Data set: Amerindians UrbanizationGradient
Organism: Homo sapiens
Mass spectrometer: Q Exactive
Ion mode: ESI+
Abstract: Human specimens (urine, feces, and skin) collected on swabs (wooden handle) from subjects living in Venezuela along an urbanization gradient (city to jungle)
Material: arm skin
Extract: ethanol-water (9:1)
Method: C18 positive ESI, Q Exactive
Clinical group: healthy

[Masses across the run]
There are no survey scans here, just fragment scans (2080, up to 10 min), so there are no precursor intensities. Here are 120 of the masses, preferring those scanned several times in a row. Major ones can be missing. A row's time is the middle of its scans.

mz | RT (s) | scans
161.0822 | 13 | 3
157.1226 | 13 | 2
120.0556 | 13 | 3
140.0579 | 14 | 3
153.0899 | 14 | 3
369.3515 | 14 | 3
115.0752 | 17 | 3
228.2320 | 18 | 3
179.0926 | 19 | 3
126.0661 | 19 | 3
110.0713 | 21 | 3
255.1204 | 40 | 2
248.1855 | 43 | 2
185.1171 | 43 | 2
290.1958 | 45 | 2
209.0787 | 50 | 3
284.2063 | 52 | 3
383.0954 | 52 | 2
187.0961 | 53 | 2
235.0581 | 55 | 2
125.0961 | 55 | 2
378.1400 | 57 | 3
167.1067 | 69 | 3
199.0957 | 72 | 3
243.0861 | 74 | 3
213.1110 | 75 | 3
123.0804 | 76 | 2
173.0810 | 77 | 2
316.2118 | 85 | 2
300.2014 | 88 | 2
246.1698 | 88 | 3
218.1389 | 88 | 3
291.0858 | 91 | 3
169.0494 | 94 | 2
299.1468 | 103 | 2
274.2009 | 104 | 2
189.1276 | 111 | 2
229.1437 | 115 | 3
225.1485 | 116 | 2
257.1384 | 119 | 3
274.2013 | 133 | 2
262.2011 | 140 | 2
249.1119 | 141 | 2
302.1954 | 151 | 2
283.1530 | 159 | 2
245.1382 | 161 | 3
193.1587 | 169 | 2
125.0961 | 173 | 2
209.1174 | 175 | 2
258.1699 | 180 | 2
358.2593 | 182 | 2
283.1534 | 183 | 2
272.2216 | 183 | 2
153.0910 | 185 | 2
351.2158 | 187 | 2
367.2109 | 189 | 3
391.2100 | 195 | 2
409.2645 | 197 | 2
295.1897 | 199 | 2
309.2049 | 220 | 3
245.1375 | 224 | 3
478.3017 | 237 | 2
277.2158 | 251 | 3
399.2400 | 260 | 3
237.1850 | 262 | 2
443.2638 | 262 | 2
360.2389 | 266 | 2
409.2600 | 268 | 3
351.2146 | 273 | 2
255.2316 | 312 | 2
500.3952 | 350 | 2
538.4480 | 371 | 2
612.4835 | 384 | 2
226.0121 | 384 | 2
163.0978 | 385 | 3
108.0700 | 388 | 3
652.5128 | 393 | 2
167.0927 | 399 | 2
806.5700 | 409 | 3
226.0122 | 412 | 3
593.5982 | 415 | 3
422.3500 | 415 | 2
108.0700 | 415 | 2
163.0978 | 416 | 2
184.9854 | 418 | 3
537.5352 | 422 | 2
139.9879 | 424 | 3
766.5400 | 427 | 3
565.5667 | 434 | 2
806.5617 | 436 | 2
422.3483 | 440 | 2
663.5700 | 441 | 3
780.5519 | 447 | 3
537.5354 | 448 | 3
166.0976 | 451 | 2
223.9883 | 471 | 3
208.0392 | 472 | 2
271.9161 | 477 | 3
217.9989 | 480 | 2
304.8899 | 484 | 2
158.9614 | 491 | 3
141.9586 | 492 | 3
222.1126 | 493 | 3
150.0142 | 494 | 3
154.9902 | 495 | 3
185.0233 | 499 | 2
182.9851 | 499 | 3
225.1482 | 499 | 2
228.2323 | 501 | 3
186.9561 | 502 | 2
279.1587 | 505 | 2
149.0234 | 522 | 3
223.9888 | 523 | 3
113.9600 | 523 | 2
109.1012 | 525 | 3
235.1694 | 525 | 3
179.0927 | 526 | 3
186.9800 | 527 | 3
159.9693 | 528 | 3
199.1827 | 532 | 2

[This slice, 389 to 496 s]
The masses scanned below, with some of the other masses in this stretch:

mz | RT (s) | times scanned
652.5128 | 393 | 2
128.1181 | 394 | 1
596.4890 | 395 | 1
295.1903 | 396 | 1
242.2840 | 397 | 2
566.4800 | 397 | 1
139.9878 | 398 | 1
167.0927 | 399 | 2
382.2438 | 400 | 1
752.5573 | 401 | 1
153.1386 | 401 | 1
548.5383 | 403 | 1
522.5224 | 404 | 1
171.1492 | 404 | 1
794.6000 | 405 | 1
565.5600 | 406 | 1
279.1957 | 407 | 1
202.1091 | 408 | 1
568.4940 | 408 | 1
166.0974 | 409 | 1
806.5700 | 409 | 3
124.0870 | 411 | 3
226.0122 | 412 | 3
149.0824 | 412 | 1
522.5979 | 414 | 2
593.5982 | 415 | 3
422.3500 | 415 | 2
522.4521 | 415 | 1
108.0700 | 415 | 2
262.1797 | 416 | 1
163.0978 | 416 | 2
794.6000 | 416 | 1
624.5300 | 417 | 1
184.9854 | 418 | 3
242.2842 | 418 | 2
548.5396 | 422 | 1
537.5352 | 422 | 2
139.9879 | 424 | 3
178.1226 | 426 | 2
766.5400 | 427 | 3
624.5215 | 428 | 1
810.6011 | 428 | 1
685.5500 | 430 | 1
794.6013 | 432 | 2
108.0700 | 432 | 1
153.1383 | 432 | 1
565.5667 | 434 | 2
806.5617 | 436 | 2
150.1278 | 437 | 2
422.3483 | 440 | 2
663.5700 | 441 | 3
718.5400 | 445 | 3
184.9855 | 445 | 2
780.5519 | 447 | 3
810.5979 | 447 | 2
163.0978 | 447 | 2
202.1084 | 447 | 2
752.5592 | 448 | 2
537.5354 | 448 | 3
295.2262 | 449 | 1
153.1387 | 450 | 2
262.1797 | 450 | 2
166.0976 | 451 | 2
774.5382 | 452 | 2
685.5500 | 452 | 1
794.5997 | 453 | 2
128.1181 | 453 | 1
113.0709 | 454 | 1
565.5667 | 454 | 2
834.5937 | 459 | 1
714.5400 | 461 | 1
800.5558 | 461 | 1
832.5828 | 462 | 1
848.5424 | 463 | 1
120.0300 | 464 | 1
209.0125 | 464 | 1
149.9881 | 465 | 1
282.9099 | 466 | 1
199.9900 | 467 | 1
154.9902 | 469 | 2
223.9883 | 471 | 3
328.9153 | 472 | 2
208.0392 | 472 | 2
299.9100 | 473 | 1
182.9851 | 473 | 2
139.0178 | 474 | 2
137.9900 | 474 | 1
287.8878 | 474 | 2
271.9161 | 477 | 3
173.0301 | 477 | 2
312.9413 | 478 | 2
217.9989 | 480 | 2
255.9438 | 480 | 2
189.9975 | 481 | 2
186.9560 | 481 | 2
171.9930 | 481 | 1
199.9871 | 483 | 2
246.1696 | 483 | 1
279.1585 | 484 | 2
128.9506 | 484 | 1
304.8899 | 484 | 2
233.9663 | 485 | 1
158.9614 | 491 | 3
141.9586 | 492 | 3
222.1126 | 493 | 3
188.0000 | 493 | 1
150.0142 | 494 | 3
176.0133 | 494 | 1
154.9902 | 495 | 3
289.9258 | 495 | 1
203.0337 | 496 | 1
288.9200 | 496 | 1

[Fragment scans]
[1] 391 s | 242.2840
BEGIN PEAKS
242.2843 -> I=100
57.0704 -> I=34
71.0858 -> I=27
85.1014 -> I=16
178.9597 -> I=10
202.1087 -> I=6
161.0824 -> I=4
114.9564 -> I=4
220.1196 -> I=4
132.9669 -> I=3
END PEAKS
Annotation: The ion is C16H36N+. May be an in-source fragment. Estimated probability 1.00.
Assigned peaks:
- 242.2843: C16H36N+ precursor
- 85.1014: C6H13+
- 71.0858: C5H11+
- 57.0704: C4H9+

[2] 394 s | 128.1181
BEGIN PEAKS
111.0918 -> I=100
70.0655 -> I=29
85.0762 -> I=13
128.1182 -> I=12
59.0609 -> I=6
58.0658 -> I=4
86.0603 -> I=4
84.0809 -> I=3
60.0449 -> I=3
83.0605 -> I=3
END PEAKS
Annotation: The ion is C6H14N3+. Estimated probability 1.00.
Assigned peaks:
- 128.1182: C6H14N3+ precursor
- 111.0918: C6H11N2+
- 85.0762: C4H9N2+
- 70.0655: C4H8N+
- 59.0609: C2H7N2+
- 58.0658: C3H8N+
Possible structures for C6H13N3 [M+H]+ (probability):
- 2-(2-methyl-4,5-dihydroimidazol-1-yl)ethanamine, CC1=NCCN1CCN 0.10
- none of these 0.90

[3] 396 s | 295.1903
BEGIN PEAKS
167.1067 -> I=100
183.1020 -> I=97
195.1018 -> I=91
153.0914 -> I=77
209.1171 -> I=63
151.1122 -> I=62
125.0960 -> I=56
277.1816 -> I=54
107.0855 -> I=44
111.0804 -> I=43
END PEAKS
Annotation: The ion is C17H27O4+. Estimated probability 0.99.
Assigned peaks:
- 209.1171: C12H17O3+
- 195.1018: C11H15O3+
- 183.1020: C10H15O3+
- 167.1067: C10H15O2+
- 153.0914: C9H13O2+
- 151.1122: C10H15O+
- 111.0804: C7H11O+
- 107.0855: C8H11+

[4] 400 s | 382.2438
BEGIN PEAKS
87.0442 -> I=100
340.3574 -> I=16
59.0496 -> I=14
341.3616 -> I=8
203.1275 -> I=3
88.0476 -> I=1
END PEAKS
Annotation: C17H36NO8+; most likely C17H32O8 as [M+NH4]+. No structure assigned. Estimated probability 0.97.
Assigned peaks:
- 87.0442: C4H7O2+
- 59.0496: C3H7O+

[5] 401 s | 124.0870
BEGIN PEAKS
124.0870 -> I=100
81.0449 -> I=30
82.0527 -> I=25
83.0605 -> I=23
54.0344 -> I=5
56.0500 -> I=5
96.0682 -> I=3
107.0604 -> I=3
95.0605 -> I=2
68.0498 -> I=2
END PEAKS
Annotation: The ion is C6H10N3+. Estimated probability 1.00.
Assigned peaks:
- 124.0870: C6H10N3+ precursor
- 107.0604: C6H7N2+
- 95.0605: C5H7N2+
- 83.0605: C4H7N2+
- 81.0449: C4H5N2+
- 68.0498: C4H6N+
- 56.0500: C3H6N+
- 54.0344: C3H4N+

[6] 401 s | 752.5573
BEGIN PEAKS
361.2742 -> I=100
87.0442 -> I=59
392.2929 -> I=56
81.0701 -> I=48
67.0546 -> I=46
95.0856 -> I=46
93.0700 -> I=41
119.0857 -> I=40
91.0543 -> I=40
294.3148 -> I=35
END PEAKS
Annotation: [M+H]+ of C43H78NO7P. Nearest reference: PE O-38:5; the fit is partial.
Assigned peaks:
- 392.2929: C20H43NO4P+
- 361.2742: C23H37O3+
- 294.3148: C20H40N+
- 119.0857: C9H11+
- 95.0856: C7H11+
- 93.0700: C7H9+
- 91.0543: C7H7+

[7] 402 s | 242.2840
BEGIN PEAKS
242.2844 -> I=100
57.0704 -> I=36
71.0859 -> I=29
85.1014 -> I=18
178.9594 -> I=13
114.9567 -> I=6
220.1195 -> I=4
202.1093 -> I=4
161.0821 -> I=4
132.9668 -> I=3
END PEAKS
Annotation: The ion is C16H36N+. Estimated probability 1.00.
Assigned peaks:
- 242.2844: C16H36N+ precursor
- 85.1014: C6H13+
- 71.0859: C5H11+
- 57.0704: C4H9+

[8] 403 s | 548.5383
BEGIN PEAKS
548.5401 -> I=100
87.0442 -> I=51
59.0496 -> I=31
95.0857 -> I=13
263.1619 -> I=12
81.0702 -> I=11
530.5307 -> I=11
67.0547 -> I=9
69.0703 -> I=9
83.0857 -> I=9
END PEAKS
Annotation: Formula only (level 4): ion C36H70NO2+; adduct uncertain.
Assigned peaks:
- 548.5401: C36H70NO2+ precursor
- 530.5307: C36H68NO+
- 95.0857: C7H11+
- 87.0442: C4H7O2+
- 83.0857: C6H11+
- 81.0702: C6H9+
- 69.0703: C5H9+
- 67.0547: C5H7+
- 59.0496: C3H7O+

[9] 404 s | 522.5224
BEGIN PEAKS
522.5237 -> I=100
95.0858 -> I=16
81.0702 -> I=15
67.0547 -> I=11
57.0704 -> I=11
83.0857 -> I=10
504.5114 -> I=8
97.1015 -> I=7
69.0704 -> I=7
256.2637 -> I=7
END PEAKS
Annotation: Best ion formula, uncertain: C34H68NO2+. Another ion of the same compound would help confirm this. Estimated probability 0.52.
Assigned peaks:
- 522.5237: C34H68NO2+ precursor
- 256.2637: C16H34NO+
- 97.1015: C7H13+
- 95.0858: C7H11+
- 83.0857: C6H11+
- 81.0702: C6H9+
- 69.0704: C5H9+
- 67.0547: C5H7+
- 57.0704: C4H9+

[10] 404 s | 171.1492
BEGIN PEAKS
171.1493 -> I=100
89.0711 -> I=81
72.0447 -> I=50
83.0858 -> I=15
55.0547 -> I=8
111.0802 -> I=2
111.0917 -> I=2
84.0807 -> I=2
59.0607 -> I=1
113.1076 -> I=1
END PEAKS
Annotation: C9H19N2O+; most likely C9H18N2O as [M+H]+. No structure assigned. Estimated probability 0.91.
Assigned peaks:
- 171.1493: C9H19N2O+ precursor
- 89.0711: C3H9N2O+
- 83.0858: C6H11+
- 72.0447: C3H6NO+
- 55.0547: C4H7+
Possible structures for C9H18N2O [M+H]+ (probability):
- 3-Cyclohexyl-1,1-dimethylurea, CN(C)C(=O)NC1CCCCC1 0.28
- none of these 0.72

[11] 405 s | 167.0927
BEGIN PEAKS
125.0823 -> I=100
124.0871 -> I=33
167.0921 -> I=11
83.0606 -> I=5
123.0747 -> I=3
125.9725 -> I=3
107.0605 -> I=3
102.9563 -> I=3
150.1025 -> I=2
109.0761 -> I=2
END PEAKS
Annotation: C7H11N4O+; most likely C7H10N4O as [M+H]+. No structure assigned. Estimated probability 0.94.
Assigned peaks:
- 167.0921: C7H11N4O+ precursor
- 125.0823: C5H9N4+
- 124.0871: C6H10N3+
- 83.0606: C4H7N2+
Possible structures for C7H10N4O [M+H]+ (probability):
- CC(=O)Nc1nc(C)nc(C)n1 (in silico) 0.06
- CC(=O)Nc1nnc(C)c(C)n1 (in silico) 0.05
- N-[6-(methylamino)pyrimidin-4-yl]acetamide, CNc1cc(NC(C)=O)ncn1 0.04
- none of these 0.85

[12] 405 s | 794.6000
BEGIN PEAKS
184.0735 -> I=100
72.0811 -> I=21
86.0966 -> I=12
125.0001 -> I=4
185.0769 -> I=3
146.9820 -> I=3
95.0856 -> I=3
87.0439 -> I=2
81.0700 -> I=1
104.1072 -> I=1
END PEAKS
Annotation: C46H85NO7P+; most likely C46H84NO7P as [M+H]+. No structure assigned. Estimated probability 0.95.
Assigned peaks:
- 184.0735: C5H15NO4P+
- 86.0966: C5H12N+
- 72.0811: C4H10N+

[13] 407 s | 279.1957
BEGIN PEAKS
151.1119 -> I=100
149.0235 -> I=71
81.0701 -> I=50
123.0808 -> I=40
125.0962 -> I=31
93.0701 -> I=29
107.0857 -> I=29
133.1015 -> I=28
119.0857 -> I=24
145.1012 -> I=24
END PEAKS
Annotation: The ion is C17H27O3+. Estimated probability 1.00.
Assigned peaks:
- 151.1119: C10H15O+
- 145.1012: C11H13+
- 119.0857: C9H11+
- 107.0857: C8H11+
- 93.0701: C7H9+
- 81.0701: C6H9+

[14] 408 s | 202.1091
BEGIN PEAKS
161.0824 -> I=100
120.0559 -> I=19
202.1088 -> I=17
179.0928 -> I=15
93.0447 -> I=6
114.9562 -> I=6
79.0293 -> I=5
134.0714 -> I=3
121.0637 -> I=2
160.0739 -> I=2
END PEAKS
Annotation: The ion is C10H12N5+. Estimated probability 1.00.
Assigned peaks:
- 202.1088: C10H12N5+ precursor
- 161.0824: C8H9N4+
- 120.0559: C6H6N3+
- 93.0447: C5H5N2+
- 79.0293: C4H3N2+

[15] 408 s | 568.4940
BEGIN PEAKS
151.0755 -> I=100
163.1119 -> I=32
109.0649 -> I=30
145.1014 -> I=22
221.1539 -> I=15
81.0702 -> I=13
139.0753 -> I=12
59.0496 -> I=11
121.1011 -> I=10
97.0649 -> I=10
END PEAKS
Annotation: Ion C34H66NO5+; neutral C34H62O5, RDBE 4; structure open.
Assigned peaks:
- 221.1539: C14H21O2+
- 163.1119: C11H15O+
- 151.0755: C9H11O2+
- 145.1014: C11H13+
- 139.0753: C8H11O2+
- 109.0649: C7H9O+
- 97.0649: C6H9O+
- 81.0702: C6H9+
- 59.0496: C3H7O+

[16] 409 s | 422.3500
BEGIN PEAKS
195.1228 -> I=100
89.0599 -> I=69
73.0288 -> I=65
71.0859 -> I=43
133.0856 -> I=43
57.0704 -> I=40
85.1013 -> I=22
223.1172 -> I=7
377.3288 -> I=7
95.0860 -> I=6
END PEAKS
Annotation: C22H48NO6+; most likely C22H44O6 as [M+NH4]+. No structure assigned. Estimated probability 0.94.
Assigned peaks:
- 223.1172: C9H19O6+
- 195.1228: C8H19O5+
- 95.0860: C7H11+
- 85.1013: C6H13+
- 73.0288: C3H5O2+
- 71.0859: C5H11+
- 57.0704: C4H9+
Possible structures for C22H44O6 [M+NH4]+ (probability):
- CCCCCCCCCCCCCOCCOCCOCCOCCOC=O (in silico) 0.20
- none of these 0.80

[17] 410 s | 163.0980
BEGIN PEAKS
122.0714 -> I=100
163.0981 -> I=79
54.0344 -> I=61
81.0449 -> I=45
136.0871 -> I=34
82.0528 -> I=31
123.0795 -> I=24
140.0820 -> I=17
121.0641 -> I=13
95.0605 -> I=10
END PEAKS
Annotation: The ion is C8H11N4+. Estimated probability 1.00.
Assigned peaks:
- 163.0981: C8H11N4+ precursor
- 136.0871: C7H10N3+
- 122.0714: C6H8N3+
- 121.0641: C6H7N3+•
- 95.0605: C5H7N2+
- 81.0449: C4H5N2+
- 54.0344: C3H4N+

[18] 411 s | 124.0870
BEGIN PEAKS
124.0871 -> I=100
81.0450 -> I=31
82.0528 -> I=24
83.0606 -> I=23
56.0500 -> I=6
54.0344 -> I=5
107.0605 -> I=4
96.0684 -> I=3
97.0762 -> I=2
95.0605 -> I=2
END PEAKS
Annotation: The ion is C6H10N3+. Estimated probability 1.00.
Assigned peaks:
- 124.0871: C6H10N3+ precursor
- 107.0605: C6H7N2+
- 97.0762: C5H9N2+
- 95.0605: C5H7N2+
- 83.0606: C4H7N2+
- 81.0450: C4H5N2+
- 56.0500: C3H6N+
- 54.0344: C3H4N+

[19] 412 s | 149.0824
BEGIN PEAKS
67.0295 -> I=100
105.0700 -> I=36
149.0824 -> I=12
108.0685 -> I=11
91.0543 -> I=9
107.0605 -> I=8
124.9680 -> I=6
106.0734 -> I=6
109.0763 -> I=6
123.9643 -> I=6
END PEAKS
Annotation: The ion is C7H9N4+. Estimated probability 1.00.
Assigned peaks:
- 149.0824: C7H9N4+ precursor
- 109.0763: C6H9N2+
- 108.0685: C6H8N2+•
- 107.0605: C6H7N2+
- 67.0295: C3H3N2+
Possible structures for C7H8N4 [M+H]+ (probability):
- (2,6-dimethylpyrimidin-4-yl)cyanamide, Cc1cc(NC#N)nc(C)n1 0.44
- (4,6-Dimethylpyrimidin-2-yl)cyanamide, Cc1cc(C)nc(NC#N)n1 0.12
- 5,7-dimethyl-[1,2,4]triazolo[1,5-a]pyrimidine, Cc1cc(C)n2ncnc2n1 0.09
- none of these 0.35

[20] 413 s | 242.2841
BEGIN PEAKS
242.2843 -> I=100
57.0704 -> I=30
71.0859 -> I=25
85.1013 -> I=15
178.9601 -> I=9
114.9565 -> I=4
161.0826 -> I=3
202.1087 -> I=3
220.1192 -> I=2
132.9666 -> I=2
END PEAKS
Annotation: The ion is C16H36N+. May be an in-source fragment. Estimated probability 1.00.
Assigned peaks:
- 242.2843: C16H36N+ precursor
- 85.1013: C6H13+
- 71.0859: C5H11+
- 57.0704: C4H9+

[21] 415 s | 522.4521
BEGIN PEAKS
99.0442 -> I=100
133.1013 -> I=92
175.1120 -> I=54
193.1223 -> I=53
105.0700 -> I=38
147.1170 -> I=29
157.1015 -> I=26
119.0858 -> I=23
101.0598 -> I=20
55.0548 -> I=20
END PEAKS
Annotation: Best ion formula, uncertain: C32H60NO4+. Another ion of the same compound would help confirm this. Estimated probability 0.59.
Assigned peaks:
- 193.1223: C12H17O2+
- 175.1120: C12H15O+
- 157.1015: C12H13+
- 147.1170: C11H15+
- 119.0858: C9H11+
- 105.0700: C8H9+
- 101.0598: C5H9O2+
- 99.0442: C5H7O2+
- 55.0548: C4H7+

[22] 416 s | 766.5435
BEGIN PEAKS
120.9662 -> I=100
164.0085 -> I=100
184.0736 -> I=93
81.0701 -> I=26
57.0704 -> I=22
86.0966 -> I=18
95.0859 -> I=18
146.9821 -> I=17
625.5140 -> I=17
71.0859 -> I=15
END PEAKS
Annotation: Fragments with one fitting formula: 95.0859 C7H11+, 86.0966 C5H12N+, 81.0701 C6H9+, 71.0859 C5H11+, 57.0704 C4H9+.

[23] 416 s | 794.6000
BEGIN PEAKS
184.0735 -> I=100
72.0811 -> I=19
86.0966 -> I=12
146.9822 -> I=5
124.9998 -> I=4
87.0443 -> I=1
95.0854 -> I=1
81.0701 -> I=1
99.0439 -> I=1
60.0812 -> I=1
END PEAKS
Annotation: C46H85NO7P+; most likely C46H84NO7P as [M+H]+. No structure assigned. Estimated probability 0.95. Class: Glycerophospholipids.
Assigned peaks:
- 184.0735: C5H15NO4P+
- 124.9998: C2H6O4P+
- 86.0966: C5H12N+
- 72.0811: C4H10N+

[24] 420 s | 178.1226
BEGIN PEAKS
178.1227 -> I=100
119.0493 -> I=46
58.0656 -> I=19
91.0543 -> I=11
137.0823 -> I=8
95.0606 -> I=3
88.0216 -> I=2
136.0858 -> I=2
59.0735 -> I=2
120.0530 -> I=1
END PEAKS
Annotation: The ion is C11H16NO+. Estimated probability 1.00.
Assigned peaks:
- 178.1227: C11H16NO+ precursor
- 119.0493: C8H7O+
- 91.0543: C7H7+
- 58.0656: C3H8N+
Possible structures for C11H16NO [M]+ (probability):
- (3-formylphenyl)methyl-trimethylazanium, C[N+](C)(C)Cc1cccc(C=O)c1 0.18
- (2-formylphenyl)methyl-trimethylazanium, C[N+](C)(C)Cc1ccccc1C=O 0.18
- trimethyl(phenacyl)azanium, C[N+](C)(C)CC(=O)c1ccccc1 0.16
- (4-formylphenyl)methyl-trimethylazanium, C[N+](C)(C)Cc1ccc(C=O)cc1 0.04
- none of these 0.44

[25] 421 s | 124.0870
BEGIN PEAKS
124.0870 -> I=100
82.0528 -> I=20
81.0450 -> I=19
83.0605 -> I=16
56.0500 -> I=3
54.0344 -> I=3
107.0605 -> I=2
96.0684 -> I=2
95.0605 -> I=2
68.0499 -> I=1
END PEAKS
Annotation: The ion is C6H10N3+. Estimated probability 1.00.
Assigned peaks:
- 124.0870: C6H10N3+ precursor
- 107.0605: C6H7N2+
- 95.0605: C5H7N2+
- 83.0605: C4H7N2+
- 81.0450: C4H5N2+
- 68.0499: C4H6N+
- 56.0500: C3H6N+
- 54.0344: C3H4N+

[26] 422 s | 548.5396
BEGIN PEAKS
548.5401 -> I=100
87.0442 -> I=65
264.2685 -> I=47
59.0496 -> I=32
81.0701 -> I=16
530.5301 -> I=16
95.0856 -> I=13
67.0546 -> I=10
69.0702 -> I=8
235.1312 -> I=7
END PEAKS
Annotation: Fragments are those of a ceramide. Mass fits Cer 18:1;O2/18:0, C36H71NO3, as [M+H-H2O]+. Double-bond positions are not determined.
Assigned peaks:
- 548.5401: C36H70NO2+ precursor
- 530.5301: C36H68NO+
- 264.2685: C18H34N+
- 95.0856: C7H11+
- 87.0442: C4H7O2+
- 81.0701: C6H9+
- 69.0702: C5H9+
- 67.0546: C5H7+
- 59.0496: C3H7O+

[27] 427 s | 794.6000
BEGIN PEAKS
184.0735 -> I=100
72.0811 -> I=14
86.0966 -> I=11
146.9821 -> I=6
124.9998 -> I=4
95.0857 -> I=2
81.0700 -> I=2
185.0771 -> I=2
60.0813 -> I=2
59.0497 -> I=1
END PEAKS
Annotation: C46H85NO7P+; most likely C46H84NO7P as [M+H]+. No structure assigned. Estimated probability 0.95.
Assigned peaks:
- 184.0735: C5H15NO4P+
- 86.0966: C5H12N+
- 72.0811: C4H10N+

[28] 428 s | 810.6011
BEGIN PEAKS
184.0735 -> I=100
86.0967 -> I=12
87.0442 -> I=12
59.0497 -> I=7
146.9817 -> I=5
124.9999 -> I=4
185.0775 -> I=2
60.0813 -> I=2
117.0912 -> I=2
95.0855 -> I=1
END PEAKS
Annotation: C46H85NO8P+; most likely C46H84NO8P as [M+H]+. No structure assigned. Estimated probability 0.97.
Assigned peaks:
- 184.0735: C5H15NO4P+
- 124.9999: C2H6O4P+
- 87.0442: C4H7O2+
- 86.0967: C5H12N+
- 59.0497: C3H7O+

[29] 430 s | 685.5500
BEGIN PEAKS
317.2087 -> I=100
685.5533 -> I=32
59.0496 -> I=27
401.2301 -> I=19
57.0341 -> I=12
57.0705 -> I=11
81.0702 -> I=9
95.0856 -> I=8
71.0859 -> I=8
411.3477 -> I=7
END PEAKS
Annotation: Best ion formula, uncertain: C45H74NaO3+. Another ion of the same compound would help confirm this. Estimated probability 0.72.
Assigned peaks:
- 685.5533: C45H74NaO3+ precursor
- 317.2087: C18H30NaO3+
- 95.0856: C7H11+
- 81.0702: C6H9+
- 71.0859: C5H11+
- 59.0496: C3H7O+
- 57.0705: C4H9+
- 57.0341: C3H5O+

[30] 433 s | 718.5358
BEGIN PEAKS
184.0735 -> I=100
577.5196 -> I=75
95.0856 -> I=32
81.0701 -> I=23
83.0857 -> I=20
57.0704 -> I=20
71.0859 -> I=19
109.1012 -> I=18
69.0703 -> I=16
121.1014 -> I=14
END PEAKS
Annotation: The ion is C39H77NO8P+. Estimated probability 0.98.
Assigned peaks:
- 577.5196: C37H69O4+
- 184.0735: C5H15NO4P+
- 109.1012: C8H13+
- 95.0856: C7H11+
- 83.0857: C6H11+
- 81.0701: C6H9+
- 71.0859: C5H11+
- 69.0703: C5H9+
- 57.0704: C4H9+

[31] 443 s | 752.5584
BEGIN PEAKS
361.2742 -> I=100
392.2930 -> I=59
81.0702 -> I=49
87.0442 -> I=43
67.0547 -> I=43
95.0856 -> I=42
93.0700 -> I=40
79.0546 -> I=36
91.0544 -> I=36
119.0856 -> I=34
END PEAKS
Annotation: C43H79NO7P+; most likely C43H78NO7P as [M+H]+. No structure assigned. Estimated probability 0.98.
Assigned peaks:
- 392.2930: C20H43NO4P+
- 361.2742: C23H37O3+
- 119.0856: C9H11+
- 95.0856: C7H11+
- 93.0700: C7H9+
- 91.0544: C7H7+
- 87.0442: C4H7O2+
- 81.0702: C6H9+
- 79.0546: C6H7+
- 67.0547: C5H7+

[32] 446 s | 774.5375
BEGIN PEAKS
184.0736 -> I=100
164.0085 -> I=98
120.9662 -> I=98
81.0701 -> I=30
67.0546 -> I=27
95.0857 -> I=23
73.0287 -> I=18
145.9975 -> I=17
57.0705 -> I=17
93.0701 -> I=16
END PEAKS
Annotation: Best ion formula, uncertain: C43H78NNaO7P+. Estimated probability 0.59.
Assigned peaks:
- 164.0085: C2H8NNaO4P+
- 145.9975: C2H6NNaO3P+
- 95.0857: C7H11+
- 93.0701: C7H9+
- 81.0701: C6H9+
- 73.0287: C3H5O2+
- 67.0546: C5H7+
- 57.0705: C4H9+

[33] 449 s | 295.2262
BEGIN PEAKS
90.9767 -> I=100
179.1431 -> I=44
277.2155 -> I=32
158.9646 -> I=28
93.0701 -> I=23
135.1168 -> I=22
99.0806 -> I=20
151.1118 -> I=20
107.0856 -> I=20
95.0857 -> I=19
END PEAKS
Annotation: C18H31O3+; most likely C18H30O3 as [M+H]+. No structure assigned. Estimated probability 0.82.
Assigned peaks:
- 277.2155: C18H29O2+
- 179.1431: C12H19O+
- 151.1118: C10H15O+
- 135.1168: C10H15+
- 107.0856: C8H11+
- 99.0806: C6H11O+
- 95.0857: C7H11+
- 93.0701: C7H9+

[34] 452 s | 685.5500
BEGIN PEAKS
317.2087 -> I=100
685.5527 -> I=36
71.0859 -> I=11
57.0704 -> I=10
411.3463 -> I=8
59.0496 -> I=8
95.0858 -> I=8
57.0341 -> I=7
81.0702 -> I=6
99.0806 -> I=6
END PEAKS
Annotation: Likely the lipid CE 18:3;O (C45H74O3, [M+Na]+). Estimated probability 0.74.
Assigned peaks:
- 685.5527: C45H74NaO3+ precursor
- 317.2087: C18H30NaO3+
- 99.0806: C6H11O+
- 95.0858: C7H11+
- 81.0702: C6H9+
- 71.0859: C5H11+
- 59.0496: C3H7O+
- 57.0704: C4H9+
- 57.0341: C3H5O+

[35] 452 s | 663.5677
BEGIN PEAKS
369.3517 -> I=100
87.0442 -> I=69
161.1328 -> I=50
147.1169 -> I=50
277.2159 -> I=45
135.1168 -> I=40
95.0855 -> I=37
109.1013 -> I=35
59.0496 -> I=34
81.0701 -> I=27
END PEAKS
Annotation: Tentatively CCCc1oc(CCCCCCCCC(=O)OC2CCC3(C)C(=CCC4C3CCC3(C)C(C(C)CCCC(C)C)CCC43)C2)c(C)c1C or a related isomer (C45H74O3, [M+H]+). Estimated probability 0.52. Class: Steroids and steroid derivatives.
Assigned peaks:
- 369.3517: C27H45+
- 277.2159: C18H29O2+
- 161.1328: C12H17+
- 147.1169: C11H15+
- 135.1168: C10H15+
- 109.1013: C8H13+
- 95.0855: C7H11+
- 87.0442: C4H7O2+
- 81.0701: C6H9+
- 59.0496: C3H7O+

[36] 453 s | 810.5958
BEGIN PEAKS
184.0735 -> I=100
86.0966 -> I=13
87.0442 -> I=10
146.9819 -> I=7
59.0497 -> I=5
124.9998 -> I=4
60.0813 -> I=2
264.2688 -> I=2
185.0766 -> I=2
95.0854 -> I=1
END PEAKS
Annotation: C46H85NO8P+; most likely C46H84NO8P as [M+H]+. No structure assigned. Estimated probability 0.92. Class: Glycerophospholipids.
Assigned peaks:
- 184.0735: C5H15NO4P+
- 124.9998: C2H6O4P+
- 87.0442: C4H7O2+
- 86.0966: C5H12N+
- 59.0497: C3H7O+

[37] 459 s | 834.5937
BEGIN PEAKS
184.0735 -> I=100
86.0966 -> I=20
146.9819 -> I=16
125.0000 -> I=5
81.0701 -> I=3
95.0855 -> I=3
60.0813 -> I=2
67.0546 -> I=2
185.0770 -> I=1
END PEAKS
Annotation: Best ion formula, uncertain: C46H86NNaO8P+. This scan alone may not settle the call. Estimated probability 0.55.
Assigned peaks:
- 146.9819: C2H5NaO4P+
- 86.0966: C5H12N+

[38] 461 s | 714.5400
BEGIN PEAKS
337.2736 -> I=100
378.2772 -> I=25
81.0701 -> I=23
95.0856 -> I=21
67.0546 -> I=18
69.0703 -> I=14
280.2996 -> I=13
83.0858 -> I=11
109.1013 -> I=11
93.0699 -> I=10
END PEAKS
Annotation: The ion is C40H77NO7P+. Estimated probability 0.98.
Assigned peaks:
- 378.2772: C19H41NO4P+
- 337.2736: C21H37O3+
- 280.2996: C19H38N+
- 109.1013: C8H13+
- 95.0856: C7H11+
- 93.0699: C7H9+
- 83.0858: C6H11+
- 81.0701: C6H9+
- 69.0703: C5H9+
- 67.0546: C5H7+

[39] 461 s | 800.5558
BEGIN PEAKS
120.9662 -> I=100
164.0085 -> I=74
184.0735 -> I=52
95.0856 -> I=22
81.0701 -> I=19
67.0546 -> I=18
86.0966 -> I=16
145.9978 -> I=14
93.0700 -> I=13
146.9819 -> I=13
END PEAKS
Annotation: Best ion formula, uncertain: C45H80NNaO7P+. Estimated probability 0.89. Class: Glycerophospholipids. Another ion of the same compound would help confirm this.
Assigned peaks:
- 164.0085: C2H8NNaO4P+
- 146.9819: C2H5NaO4P+
- 145.9978: C2H6NNaO3P+
- 95.0856: C7H11+
- 93.0700: C7H9+
- 86.0966: C5H12N+
- 81.0701: C6H9+
- 67.0546: C5H7+

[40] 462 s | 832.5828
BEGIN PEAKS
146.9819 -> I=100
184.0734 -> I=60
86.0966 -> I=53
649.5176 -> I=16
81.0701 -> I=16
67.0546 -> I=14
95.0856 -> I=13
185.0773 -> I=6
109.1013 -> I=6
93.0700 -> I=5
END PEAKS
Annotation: C46H84NNaO8P+; most likely C46H84NO8P as [M+Na]+. No structure assigned. Estimated probability 0.84. Class: Glycerophospholipids.
Assigned peaks:
- 146.9819: C2H5NaO4P+
- 109.1013: C8H13+
- 95.0856: C7H11+
- 93.0700: C7H9+
- 86.0966: C5H12N+
- 81.0701: C6H9+
- 67.0546: C5H7+

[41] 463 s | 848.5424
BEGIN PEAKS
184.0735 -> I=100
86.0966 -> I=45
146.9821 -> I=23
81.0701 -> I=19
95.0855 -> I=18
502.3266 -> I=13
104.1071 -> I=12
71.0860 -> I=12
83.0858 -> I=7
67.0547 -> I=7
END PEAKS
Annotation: Fragments with one fitting formula: 104.1071 C5H14NO+, 95.0855 C7H11+, 86.0966 C5H12N+, 83.0858 C6H11+, 81.0701 C6H9+, 71.0860 C5H11+, 67.0547 C5H7+.

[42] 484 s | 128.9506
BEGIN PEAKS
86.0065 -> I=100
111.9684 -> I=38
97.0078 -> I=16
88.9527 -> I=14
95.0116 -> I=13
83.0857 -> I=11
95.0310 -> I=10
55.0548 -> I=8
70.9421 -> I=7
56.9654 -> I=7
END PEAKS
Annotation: Unknown.

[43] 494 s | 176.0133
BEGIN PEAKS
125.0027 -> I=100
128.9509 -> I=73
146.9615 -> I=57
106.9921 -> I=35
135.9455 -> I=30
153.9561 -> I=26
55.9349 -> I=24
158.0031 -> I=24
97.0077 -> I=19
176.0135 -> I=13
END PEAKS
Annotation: Losses from the precursor: H2O to 158.0031.

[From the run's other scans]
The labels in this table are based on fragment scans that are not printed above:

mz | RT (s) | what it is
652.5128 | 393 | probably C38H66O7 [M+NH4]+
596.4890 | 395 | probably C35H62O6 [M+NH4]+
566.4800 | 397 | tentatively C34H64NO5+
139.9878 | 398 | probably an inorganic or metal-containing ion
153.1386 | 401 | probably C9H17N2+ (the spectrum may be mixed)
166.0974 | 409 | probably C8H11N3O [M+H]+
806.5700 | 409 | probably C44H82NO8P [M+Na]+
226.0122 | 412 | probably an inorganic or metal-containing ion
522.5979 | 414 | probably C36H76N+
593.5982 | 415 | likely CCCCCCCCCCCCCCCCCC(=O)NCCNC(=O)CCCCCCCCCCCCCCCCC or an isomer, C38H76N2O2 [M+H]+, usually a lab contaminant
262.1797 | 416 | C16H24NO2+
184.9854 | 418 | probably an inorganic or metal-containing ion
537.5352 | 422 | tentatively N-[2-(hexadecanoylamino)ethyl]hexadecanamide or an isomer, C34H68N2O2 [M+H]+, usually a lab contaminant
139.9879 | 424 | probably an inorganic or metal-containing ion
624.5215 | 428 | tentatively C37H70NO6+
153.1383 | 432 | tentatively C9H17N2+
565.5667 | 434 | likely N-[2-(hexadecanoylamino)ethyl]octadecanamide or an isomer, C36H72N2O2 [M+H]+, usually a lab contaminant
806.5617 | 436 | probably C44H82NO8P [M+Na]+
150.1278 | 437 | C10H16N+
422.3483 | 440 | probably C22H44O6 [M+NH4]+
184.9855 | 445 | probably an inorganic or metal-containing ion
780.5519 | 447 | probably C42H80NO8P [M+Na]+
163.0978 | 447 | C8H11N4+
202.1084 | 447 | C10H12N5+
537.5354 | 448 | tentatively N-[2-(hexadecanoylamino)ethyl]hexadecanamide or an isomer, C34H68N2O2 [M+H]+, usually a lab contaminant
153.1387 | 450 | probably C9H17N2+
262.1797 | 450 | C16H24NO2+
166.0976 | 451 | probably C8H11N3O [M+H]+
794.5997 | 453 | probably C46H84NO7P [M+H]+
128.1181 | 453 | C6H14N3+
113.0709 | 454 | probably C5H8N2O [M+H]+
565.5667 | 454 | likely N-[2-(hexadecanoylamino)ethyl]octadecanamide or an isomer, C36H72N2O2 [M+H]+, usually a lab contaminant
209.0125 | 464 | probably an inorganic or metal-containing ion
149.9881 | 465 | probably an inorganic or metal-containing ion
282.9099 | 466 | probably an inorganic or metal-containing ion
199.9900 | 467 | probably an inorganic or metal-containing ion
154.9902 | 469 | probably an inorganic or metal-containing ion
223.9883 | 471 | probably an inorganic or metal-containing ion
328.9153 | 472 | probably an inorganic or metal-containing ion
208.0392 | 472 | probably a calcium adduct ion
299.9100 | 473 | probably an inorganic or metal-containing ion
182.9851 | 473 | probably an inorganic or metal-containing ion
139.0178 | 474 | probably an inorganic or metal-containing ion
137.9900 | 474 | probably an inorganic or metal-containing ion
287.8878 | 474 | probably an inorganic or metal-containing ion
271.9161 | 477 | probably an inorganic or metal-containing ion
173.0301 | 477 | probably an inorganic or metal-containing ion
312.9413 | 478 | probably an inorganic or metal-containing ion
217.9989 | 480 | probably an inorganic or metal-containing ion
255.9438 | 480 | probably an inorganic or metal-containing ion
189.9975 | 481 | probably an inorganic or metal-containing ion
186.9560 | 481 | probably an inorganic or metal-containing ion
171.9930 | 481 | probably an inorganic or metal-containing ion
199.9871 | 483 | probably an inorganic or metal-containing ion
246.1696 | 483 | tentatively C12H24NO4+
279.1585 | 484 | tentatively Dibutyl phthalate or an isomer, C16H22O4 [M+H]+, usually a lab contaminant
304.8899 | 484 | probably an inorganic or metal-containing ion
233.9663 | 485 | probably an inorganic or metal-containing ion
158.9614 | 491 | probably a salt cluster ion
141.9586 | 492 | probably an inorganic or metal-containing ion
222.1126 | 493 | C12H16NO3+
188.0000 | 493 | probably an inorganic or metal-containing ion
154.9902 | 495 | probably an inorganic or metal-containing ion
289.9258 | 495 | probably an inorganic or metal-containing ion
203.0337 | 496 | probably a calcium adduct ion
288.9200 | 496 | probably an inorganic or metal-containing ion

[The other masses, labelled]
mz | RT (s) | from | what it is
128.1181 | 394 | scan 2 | C6H14N3+
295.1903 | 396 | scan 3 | C17H27O4+
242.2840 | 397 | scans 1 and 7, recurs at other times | C16H36N+ (perhaps background, or a peak's tail)
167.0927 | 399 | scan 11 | probably C7H10N4O [M+H]+
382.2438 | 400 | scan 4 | probably C17H32O8 [M+NH4]+
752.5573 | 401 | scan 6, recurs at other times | tentatively PE O-38:5 or an isomer, C43H78NO7P [M+H]+ (perhaps background, or a peak's tail)
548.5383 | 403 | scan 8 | C36H70NO2+
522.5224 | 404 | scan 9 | tentatively C34H68NO2+
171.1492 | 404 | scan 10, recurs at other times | probably C9H18N2O [M+H]+ (perhaps background, or a peak's tail)
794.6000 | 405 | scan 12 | probably C46H84NO7P [M+H]+
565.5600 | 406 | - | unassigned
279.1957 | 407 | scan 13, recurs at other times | C17H27O3+ (perhaps background, or a peak's tail)
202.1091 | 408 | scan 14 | C10H12N5+
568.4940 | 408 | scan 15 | C34H66NO5+
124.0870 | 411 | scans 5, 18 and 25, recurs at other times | C6H10N3+ (perhaps background, or a peak's tail)
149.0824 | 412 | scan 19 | C7H9N4+
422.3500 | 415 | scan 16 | probably C22H44O6 [M+NH4]+
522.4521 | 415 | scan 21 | tentatively C32H60NO4+
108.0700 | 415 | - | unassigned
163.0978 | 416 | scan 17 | C8H11N4+
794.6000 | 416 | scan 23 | probably C46H84NO7P [M+H]+
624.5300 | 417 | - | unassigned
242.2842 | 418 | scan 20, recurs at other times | C16H36N+ (perhaps background, or a peak's tail)
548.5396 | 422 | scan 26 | Cer 18:1;O2/18:0, C36H71NO3 [M+H-H2O]+
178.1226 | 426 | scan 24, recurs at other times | C11H16NO+ (perhaps background, or a peak's tail)
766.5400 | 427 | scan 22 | unassigned
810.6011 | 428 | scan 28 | probably C46H84NO8P [M+H]+
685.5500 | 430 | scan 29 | tentatively C45H74NaO3+
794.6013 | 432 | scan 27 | probably C46H84NO7P [M+H]+
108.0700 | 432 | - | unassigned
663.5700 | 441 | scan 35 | tentatively CCCc1oc(CCCCCCCCC(=O)OC2CCC3(C)C(=CCC4C3CCC3(C)C(C(C)CCCC(C)C)CCC43)C2)c(C)c1C or an isomer, C45H74O3 [M+H]+
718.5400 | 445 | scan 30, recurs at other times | C39H77NO8P+ (perhaps background, or a peak's tail)
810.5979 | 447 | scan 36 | probably C46H84NO8P [M+H]+
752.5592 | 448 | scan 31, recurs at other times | probably C43H78NO7P [M+H]+ (perhaps background, or a peak's tail)
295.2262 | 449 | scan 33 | probably C18H30O3 [M+H]+
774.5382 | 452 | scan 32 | tentatively C43H78NNaO7P+
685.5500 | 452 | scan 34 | likely CE 18:3;O, C45H74O3 [M+Na]+
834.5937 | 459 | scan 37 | tentatively C46H86NNaO8P+
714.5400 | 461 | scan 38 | C40H77NO7P+
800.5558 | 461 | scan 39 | tentatively C45H80NNaO7P+
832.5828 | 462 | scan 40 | probably C46H84NO8P [M+Na]+
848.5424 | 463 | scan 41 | unassigned
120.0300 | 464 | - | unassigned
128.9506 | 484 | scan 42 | unassigned
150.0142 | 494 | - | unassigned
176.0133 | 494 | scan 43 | unassigned